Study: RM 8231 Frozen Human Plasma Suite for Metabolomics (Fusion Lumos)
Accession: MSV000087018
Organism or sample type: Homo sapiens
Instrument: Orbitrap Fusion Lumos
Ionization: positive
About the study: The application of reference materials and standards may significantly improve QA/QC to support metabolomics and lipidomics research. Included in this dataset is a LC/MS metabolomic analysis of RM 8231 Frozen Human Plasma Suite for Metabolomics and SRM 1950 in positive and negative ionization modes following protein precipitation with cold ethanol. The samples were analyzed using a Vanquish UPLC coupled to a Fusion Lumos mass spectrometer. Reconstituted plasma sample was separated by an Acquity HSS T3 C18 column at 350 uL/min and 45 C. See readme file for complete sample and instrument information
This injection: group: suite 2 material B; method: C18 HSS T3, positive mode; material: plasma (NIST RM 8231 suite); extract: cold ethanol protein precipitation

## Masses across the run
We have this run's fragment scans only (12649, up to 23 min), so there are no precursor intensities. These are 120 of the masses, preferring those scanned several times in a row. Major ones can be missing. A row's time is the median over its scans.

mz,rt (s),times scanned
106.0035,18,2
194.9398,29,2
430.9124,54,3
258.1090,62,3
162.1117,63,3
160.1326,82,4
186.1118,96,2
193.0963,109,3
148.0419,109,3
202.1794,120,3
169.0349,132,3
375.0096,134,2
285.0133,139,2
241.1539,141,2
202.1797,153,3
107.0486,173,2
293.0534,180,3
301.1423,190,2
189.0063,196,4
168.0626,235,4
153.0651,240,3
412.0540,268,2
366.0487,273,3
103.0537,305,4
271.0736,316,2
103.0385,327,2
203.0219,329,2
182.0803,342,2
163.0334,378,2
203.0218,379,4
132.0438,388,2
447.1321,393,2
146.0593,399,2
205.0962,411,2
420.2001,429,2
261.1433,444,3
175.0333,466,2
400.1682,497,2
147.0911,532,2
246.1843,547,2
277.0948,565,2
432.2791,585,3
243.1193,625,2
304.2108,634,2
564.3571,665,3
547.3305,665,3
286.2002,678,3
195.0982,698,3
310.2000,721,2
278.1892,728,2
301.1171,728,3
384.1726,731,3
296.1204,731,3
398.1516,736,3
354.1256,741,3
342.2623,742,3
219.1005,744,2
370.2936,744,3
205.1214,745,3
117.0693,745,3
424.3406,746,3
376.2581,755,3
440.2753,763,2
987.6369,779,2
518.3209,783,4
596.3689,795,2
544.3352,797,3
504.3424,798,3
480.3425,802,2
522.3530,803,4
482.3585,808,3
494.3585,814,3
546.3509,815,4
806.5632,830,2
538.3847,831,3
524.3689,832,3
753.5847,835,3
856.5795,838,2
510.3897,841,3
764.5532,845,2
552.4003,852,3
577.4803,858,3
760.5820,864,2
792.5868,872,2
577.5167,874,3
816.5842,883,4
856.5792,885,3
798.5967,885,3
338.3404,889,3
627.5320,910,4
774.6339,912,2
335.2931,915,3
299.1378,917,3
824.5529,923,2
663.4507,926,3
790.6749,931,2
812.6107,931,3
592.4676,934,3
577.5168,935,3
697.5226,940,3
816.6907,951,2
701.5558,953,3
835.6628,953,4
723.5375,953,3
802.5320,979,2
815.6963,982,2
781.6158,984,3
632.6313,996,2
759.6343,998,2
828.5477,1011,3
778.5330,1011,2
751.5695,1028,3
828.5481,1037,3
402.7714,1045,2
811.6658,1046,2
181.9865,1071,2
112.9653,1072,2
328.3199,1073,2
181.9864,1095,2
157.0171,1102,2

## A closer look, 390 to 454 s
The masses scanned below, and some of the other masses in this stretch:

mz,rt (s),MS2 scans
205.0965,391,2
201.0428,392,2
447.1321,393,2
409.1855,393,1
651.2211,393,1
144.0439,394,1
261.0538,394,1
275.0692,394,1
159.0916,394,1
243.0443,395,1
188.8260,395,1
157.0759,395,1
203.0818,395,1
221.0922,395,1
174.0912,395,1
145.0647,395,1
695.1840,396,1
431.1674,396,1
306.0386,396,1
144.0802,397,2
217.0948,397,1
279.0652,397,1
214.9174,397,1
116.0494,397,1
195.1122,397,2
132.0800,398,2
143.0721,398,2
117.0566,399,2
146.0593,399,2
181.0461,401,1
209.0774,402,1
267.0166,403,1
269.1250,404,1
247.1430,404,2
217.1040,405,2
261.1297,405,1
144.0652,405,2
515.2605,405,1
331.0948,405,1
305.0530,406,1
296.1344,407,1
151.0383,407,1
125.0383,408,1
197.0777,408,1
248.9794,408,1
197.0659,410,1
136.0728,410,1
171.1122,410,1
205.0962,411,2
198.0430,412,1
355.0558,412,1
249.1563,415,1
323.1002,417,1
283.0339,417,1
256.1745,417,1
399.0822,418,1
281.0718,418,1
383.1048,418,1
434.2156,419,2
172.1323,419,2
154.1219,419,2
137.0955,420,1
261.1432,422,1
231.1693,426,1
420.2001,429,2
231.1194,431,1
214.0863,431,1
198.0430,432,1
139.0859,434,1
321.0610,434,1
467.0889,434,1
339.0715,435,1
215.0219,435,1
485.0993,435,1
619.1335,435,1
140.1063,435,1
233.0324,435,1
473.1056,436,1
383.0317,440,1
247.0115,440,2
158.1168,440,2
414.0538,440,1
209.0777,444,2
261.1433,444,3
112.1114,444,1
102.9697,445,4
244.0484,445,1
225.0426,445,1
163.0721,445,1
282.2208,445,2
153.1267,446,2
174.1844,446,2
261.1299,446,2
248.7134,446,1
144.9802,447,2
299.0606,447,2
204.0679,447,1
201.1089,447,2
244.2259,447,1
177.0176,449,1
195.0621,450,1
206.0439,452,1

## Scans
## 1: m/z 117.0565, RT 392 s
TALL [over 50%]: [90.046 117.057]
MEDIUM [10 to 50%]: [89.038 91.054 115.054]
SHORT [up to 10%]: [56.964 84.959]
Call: Mass differences fit HCN to 90.046. By mass alone: 89.038 C7H5+.

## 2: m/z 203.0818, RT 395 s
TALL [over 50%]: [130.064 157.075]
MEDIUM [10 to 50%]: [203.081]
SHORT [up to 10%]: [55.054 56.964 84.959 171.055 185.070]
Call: Mass differences fit CH2O2 to 157.075. By mass alone: 157.075 C10H9N2+, 130.064 C9H8N+.

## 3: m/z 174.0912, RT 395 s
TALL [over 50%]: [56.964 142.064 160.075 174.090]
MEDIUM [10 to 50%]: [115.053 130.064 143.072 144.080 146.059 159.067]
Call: Composition C11H12NO+; not identified further.
Peak assignments:
- 115.053 = C9H7+
- 130.064 = C9H8N+
- 142.064 = C10H8N+
- 143.072 = C10H9N+•
- 144.080 = C10H10N+
- 146.059 = C9H8NO+
- 159.067 = C10H9NO+•
- 160.075 = C10H10NO+
- 174.090 = C11H12NO+ (precursor)

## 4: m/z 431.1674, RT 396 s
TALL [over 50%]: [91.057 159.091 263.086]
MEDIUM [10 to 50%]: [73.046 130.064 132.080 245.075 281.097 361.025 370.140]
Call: [2M+Na]+ of C11H12N2O2; best candidate, uncertain: Tryptophan, NC(Cc1c[nH]c2ccccc12)C(=O)O. This ion alone may not settle the call.
Peak assignments:
- 130.064 = C9H8N+
- 132.080 = C9H10N+
- 159.091 = C10H11N2+
- 245.075 = C10H12N3NaO3+•
- 263.086 = C10H14N3NaO4+•

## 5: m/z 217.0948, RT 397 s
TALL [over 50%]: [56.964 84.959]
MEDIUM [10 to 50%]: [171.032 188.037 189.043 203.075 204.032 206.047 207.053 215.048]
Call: No annotation.

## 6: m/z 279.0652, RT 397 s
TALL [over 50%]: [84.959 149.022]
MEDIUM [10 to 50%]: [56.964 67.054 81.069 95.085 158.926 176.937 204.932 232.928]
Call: By mass alone: 95.085 C7H11+, 81.069 C6H9+, 67.054 C5H7+.

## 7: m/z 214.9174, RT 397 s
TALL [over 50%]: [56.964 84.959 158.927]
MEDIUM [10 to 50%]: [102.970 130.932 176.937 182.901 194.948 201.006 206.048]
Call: Reads as inorganic or metal-containing ion.

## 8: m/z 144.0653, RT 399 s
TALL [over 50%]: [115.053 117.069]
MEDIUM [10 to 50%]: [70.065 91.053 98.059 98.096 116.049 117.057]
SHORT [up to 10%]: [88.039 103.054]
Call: Composition C6H10NO3+; not identified further. This scan alone may not settle the call.

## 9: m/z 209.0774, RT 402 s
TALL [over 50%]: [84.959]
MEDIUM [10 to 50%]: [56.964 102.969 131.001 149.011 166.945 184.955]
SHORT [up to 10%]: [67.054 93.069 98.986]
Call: Composition C9H14NaO4+; not identified further. This ion alone may not settle the call. Some main peaks are unassigned, so the spectrum may be mixed.

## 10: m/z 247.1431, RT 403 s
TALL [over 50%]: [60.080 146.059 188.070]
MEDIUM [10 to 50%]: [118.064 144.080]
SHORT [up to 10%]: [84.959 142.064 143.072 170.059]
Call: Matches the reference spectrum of Hypaphorine. Formula C14H18N2O2, ion [M+H]+, structure C[N+](C)(C)C(Cc1c[nH]c2ccccc12)C(=O)[O-]. (Organic acids and derivatives / Carboxylic acids and derivatives).
Peak assignments:
- 60.080 = C3H10N+ protonated trimethylamine
- 118.064 = C8H8N+ (piece *c1c[nH]c2ccccc12)
- 144.080 = C10H10N+
- 146.059 = C9H8NO+
- 170.059 = C11H8NO+
- 188.070 = C11H10NO2+

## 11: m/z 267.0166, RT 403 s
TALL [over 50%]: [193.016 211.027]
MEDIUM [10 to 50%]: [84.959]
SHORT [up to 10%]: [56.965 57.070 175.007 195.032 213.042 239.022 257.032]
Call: Reads as metal adduct ion.

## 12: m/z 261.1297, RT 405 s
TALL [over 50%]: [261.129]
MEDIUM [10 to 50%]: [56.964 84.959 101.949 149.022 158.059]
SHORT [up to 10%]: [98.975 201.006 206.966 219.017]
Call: Unassigned.

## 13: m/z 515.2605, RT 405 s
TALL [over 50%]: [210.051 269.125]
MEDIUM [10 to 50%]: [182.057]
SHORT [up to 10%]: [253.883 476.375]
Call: Comes out with scan 10, and the two masses fit one molecule, C14H18N2O2, as [M+H]+ there and [2M+Na]+ here. So this ion is probably C28H36N4NaO4+.
Peak assignments:
- 182.057 = C10H9NNaO+
- 210.051 = C11H9NNaO2+
- 269.125 = C14H18N2NaO2+

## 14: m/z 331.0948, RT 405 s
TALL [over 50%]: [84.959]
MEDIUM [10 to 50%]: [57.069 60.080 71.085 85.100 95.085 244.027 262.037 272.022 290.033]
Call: By mass alone: 95.085 C7H11+, 85.100 C6H13+, 71.085 C5H11+, 60.080 C3H10N+, 57.069 C4H9+.

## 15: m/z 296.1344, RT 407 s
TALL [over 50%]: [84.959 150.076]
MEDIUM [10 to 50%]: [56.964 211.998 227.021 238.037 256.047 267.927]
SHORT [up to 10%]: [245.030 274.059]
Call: Mass differences fit C6H10O4 to 150.076. By mass alone: 150.076 C6H8N5+.

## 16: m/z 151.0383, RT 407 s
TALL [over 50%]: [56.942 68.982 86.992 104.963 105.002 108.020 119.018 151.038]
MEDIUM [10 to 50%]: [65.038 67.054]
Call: Tentative composition C8H7O3+. Possibly formed in the source. Some main peaks are unassigned, so the spectrum may be mixed.

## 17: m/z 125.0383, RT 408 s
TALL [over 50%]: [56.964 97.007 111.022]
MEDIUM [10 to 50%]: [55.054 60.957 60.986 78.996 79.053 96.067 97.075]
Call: Mass differences fit C2H4 to 97.007, C2H6O to 78.996.

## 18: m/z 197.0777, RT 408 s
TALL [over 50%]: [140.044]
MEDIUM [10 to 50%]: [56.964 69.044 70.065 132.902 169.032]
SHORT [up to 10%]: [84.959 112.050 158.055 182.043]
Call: By mass alone: 140.044 C5H6N3O2+, 112.050 C4H6N3O+, 69.044 C3H5N2+.

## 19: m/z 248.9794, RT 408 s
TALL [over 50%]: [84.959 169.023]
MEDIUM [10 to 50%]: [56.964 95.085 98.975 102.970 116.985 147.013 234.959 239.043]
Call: Mass differences fit SO3 to 169.023. By mass alone: 169.023 C6H5N2O4+.

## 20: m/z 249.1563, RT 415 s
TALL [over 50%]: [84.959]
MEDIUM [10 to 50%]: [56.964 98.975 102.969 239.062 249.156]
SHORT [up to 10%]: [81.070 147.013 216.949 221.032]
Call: By mass alone: 81.070 C6H9+.

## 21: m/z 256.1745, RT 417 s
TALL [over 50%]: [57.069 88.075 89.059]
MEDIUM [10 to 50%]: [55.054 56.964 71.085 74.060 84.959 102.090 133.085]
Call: Tentative composition C10H26NO6+.
Peak assignments:
- 55.054 = C4H7+
- 57.069 = C4H9+
- 71.085 = C5H11+
- 74.060 = C3H8NO+
- 88.075 = C4H10NO+
- 89.059 = C4H9O2+
- 102.090 = C5H12NO+
- 133.085 = C6H13O3+

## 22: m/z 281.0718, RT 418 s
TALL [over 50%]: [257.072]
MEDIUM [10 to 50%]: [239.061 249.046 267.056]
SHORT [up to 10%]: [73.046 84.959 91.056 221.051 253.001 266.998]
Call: Mass differences fit CH4O to 249.046, C2H2O to 239.061.

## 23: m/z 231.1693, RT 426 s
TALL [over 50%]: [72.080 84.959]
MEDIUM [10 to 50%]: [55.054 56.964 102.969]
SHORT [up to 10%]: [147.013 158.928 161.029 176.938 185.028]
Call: Composition C11H23N2O3+; not identified further. This scan alone may not settle the call. Some main peaks are unassigned, so the spectrum may be mixed.

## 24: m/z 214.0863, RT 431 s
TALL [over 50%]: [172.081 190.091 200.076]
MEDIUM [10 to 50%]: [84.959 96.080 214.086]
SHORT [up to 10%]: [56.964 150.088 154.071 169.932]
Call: Not annotated.

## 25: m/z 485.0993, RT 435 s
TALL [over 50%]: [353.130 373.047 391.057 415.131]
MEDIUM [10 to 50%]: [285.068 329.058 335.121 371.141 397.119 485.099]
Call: Likely iron adduct ion: FeC16H31NO10S+.

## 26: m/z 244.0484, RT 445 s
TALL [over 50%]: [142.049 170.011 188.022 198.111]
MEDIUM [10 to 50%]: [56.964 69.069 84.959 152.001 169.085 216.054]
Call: Mass differences fit CO to 216.054. By mass alone: 169.085 C9H13O3+, 142.049 C6H8NO3+, 69.069 C5H9+.

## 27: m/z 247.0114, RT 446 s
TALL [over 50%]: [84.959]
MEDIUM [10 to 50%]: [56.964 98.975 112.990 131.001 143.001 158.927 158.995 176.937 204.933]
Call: Likely calcium adduct ion: CaC7H11O7+.

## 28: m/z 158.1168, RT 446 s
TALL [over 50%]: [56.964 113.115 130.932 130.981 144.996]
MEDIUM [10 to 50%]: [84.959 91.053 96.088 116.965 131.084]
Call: Tentative composition C8H16NO2+. Some main peaks are unassigned, so the spectrum may be mixed.

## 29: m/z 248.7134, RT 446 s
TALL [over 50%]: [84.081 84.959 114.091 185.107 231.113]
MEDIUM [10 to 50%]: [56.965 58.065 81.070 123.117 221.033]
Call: Not annotated.

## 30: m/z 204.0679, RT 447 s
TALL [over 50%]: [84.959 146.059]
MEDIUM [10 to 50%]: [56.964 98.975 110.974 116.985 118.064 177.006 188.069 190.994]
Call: Composition C8H14NO3S+; not identified further. This scan alone may not settle the call. Some main peaks are unassigned, so the spectrum may be mixed.

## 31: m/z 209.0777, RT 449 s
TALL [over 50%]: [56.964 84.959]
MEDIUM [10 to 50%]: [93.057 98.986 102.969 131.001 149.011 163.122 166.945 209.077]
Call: Composition C9H14NaO4+; not identified further. This ion alone may not settle the call. Some main peaks are unassigned, so the spectrum may be mixed.

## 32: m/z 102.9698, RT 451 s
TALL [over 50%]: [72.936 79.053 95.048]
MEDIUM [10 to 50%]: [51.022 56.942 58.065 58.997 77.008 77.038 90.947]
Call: Unknown.

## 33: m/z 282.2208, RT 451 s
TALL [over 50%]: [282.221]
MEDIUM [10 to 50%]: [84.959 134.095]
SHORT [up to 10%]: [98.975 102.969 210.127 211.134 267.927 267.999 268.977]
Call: Composition C20H28N+; not identified further.

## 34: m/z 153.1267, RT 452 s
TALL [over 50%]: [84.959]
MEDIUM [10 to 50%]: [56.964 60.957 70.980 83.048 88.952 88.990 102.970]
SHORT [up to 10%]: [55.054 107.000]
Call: Likely formula C10H16O ([M+H]+, ion C10H17O+). Some main peaks are unassigned, so the spectrum may be mixed.

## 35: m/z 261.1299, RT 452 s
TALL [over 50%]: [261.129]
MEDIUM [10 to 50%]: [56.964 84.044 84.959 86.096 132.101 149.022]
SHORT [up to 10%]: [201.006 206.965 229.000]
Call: By mass alone: 132.101 C6H14NO2+, 86.096 C5H12N+, 84.044 C4H6NO+.

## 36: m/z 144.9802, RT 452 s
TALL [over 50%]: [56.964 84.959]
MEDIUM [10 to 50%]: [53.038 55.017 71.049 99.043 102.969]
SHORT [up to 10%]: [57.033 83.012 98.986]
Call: Mass differences fit C2H2O to 102.969, C2H4O2 to 84.959. By mass alone: 83.012 C4H3O2+.

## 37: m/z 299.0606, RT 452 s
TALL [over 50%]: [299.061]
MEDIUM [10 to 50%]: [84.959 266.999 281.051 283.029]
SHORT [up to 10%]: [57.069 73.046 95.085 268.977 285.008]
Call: By mass alone: 95.085 C7H11+, 57.069 C4H9+.

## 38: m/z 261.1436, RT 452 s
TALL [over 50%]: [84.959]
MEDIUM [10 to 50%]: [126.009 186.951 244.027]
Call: Composition C11H21N2O5+; not identified further. This scan alone may not settle the call. Some main peaks are unassigned, so the spectrum may be mixed.

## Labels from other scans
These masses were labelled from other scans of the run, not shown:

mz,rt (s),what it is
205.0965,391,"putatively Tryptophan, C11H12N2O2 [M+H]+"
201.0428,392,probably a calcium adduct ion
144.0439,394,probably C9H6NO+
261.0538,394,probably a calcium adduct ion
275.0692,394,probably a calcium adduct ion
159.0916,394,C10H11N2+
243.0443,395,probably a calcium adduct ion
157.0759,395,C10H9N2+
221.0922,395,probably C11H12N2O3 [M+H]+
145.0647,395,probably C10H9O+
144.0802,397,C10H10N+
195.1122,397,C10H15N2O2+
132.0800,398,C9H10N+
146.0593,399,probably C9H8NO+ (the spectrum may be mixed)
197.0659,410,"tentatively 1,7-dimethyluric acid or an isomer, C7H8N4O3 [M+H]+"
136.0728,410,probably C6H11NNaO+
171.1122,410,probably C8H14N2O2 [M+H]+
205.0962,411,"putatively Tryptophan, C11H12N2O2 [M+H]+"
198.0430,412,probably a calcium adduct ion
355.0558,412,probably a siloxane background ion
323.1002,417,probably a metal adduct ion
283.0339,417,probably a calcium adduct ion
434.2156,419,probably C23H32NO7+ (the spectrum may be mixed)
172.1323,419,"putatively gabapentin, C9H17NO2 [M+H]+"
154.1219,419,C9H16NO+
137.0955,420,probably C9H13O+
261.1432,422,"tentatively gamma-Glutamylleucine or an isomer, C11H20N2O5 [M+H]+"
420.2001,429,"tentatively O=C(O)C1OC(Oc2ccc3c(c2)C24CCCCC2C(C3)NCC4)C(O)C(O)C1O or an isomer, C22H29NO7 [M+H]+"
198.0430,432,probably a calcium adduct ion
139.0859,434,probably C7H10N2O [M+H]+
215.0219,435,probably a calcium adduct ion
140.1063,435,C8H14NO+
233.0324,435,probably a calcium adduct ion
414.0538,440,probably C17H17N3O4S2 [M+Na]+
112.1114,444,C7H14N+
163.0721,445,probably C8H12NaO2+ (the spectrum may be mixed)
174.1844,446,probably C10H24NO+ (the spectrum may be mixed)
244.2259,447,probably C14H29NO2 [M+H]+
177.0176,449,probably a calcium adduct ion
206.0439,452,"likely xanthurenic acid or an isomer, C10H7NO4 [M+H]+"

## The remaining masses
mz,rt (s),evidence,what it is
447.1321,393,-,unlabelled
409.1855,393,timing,probably [2M+H]+ of the molecule that gives 205.0965 (putatively Tryptophan)
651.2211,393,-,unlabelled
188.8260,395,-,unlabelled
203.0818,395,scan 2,unlabelled
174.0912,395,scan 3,C11H12NO+
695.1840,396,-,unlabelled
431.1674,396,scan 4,"tentatively Tryptophan, C11H12N2O2 [2M+Na]+"
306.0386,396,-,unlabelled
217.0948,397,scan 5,unlabelled
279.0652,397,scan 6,unlabelled
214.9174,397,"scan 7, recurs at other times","probably an inorganic or metal-containing ion (perhaps background, or a peak's tail)"
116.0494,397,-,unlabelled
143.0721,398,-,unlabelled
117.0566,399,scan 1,unlabelled
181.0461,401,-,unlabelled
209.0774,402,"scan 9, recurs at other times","probably C9H14NaO4+ (the spectrum may be mixed) (perhaps background, or a peak's tail)"
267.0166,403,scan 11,probably a metal adduct ion
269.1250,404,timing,probably [M+Na]+ of the molecule that gives 247.1430 (putatively Hypaphorine)
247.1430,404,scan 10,"putatively Hypaphorine, C14H18N2O2 [M+H]+"
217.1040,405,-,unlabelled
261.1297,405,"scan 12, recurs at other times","unlabelled (perhaps background, or a peak's tail)"
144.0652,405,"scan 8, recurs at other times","probably C6H10NO3+ (perhaps background, or a peak's tail)"
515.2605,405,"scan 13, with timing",probably [2M+Na]+ of the molecule that gives 247.1430 (putatively Hypaphorine)
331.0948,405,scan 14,unlabelled
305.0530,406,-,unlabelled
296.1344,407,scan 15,unlabelled
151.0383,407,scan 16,tentatively C8H7O3+ (the spectrum may be mixed)
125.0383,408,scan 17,unlabelled
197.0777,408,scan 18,unlabelled
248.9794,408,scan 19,unlabelled
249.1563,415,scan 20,unlabelled
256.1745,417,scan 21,tentatively C10H26NO6+
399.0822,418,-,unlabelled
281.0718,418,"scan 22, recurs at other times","unlabelled (perhaps background, or a peak's tail)"
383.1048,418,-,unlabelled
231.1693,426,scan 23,probably C11H23N2O3+ (the spectrum may be mixed)
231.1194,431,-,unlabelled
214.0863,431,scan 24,unlabelled
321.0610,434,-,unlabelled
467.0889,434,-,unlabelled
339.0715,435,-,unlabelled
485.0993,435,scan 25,probably an iron adduct ion
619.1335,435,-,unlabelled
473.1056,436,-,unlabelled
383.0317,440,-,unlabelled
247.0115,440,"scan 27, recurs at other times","probably a calcium adduct ion (perhaps background, or a peak's tail)"
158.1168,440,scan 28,tentatively C8H16NO2+ (the spectrum may be mixed)
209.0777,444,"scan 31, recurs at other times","probably C9H14NaO4+ (the spectrum may be mixed) (perhaps background, or a peak's tail)"
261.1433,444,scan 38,probably C11H21N2O5+ (the spectrum may be mixed)
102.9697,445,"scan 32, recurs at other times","unlabelled (perhaps background, or a peak's tail)"
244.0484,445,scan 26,unlabelled
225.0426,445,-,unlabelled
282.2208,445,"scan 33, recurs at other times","probably C20H28N+ (perhaps background, or a peak's tail)"
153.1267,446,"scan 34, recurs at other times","probably C10H16O [M+H]+ (the spectrum may be mixed) (perhaps background, or a peak's tail)"
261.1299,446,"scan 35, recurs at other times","unlabelled (perhaps background, or a peak's tail)"
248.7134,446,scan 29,unlabelled
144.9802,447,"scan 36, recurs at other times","unlabelled (perhaps background, or a peak's tail)"
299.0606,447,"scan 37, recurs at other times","unlabelled (perhaps background, or a peak's tail)"
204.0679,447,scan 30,probably C8H14NO3S+ (the spectrum may be mixed)
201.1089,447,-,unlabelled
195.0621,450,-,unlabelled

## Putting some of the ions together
- At 391 s, 2 masses probably come from one molecule, putatively Tryptophan (C11H12N2O2): 205.0965 [M+H]+ and 409.1855 [2M+H]+.
- At 404 s, 3 masses probably come from one molecule, putatively Hypaphorine (C14H18N2O2): 247.1430 [M+H]+, 269.1250 [M+Na]+ and 515.2605 [2M+Na]+.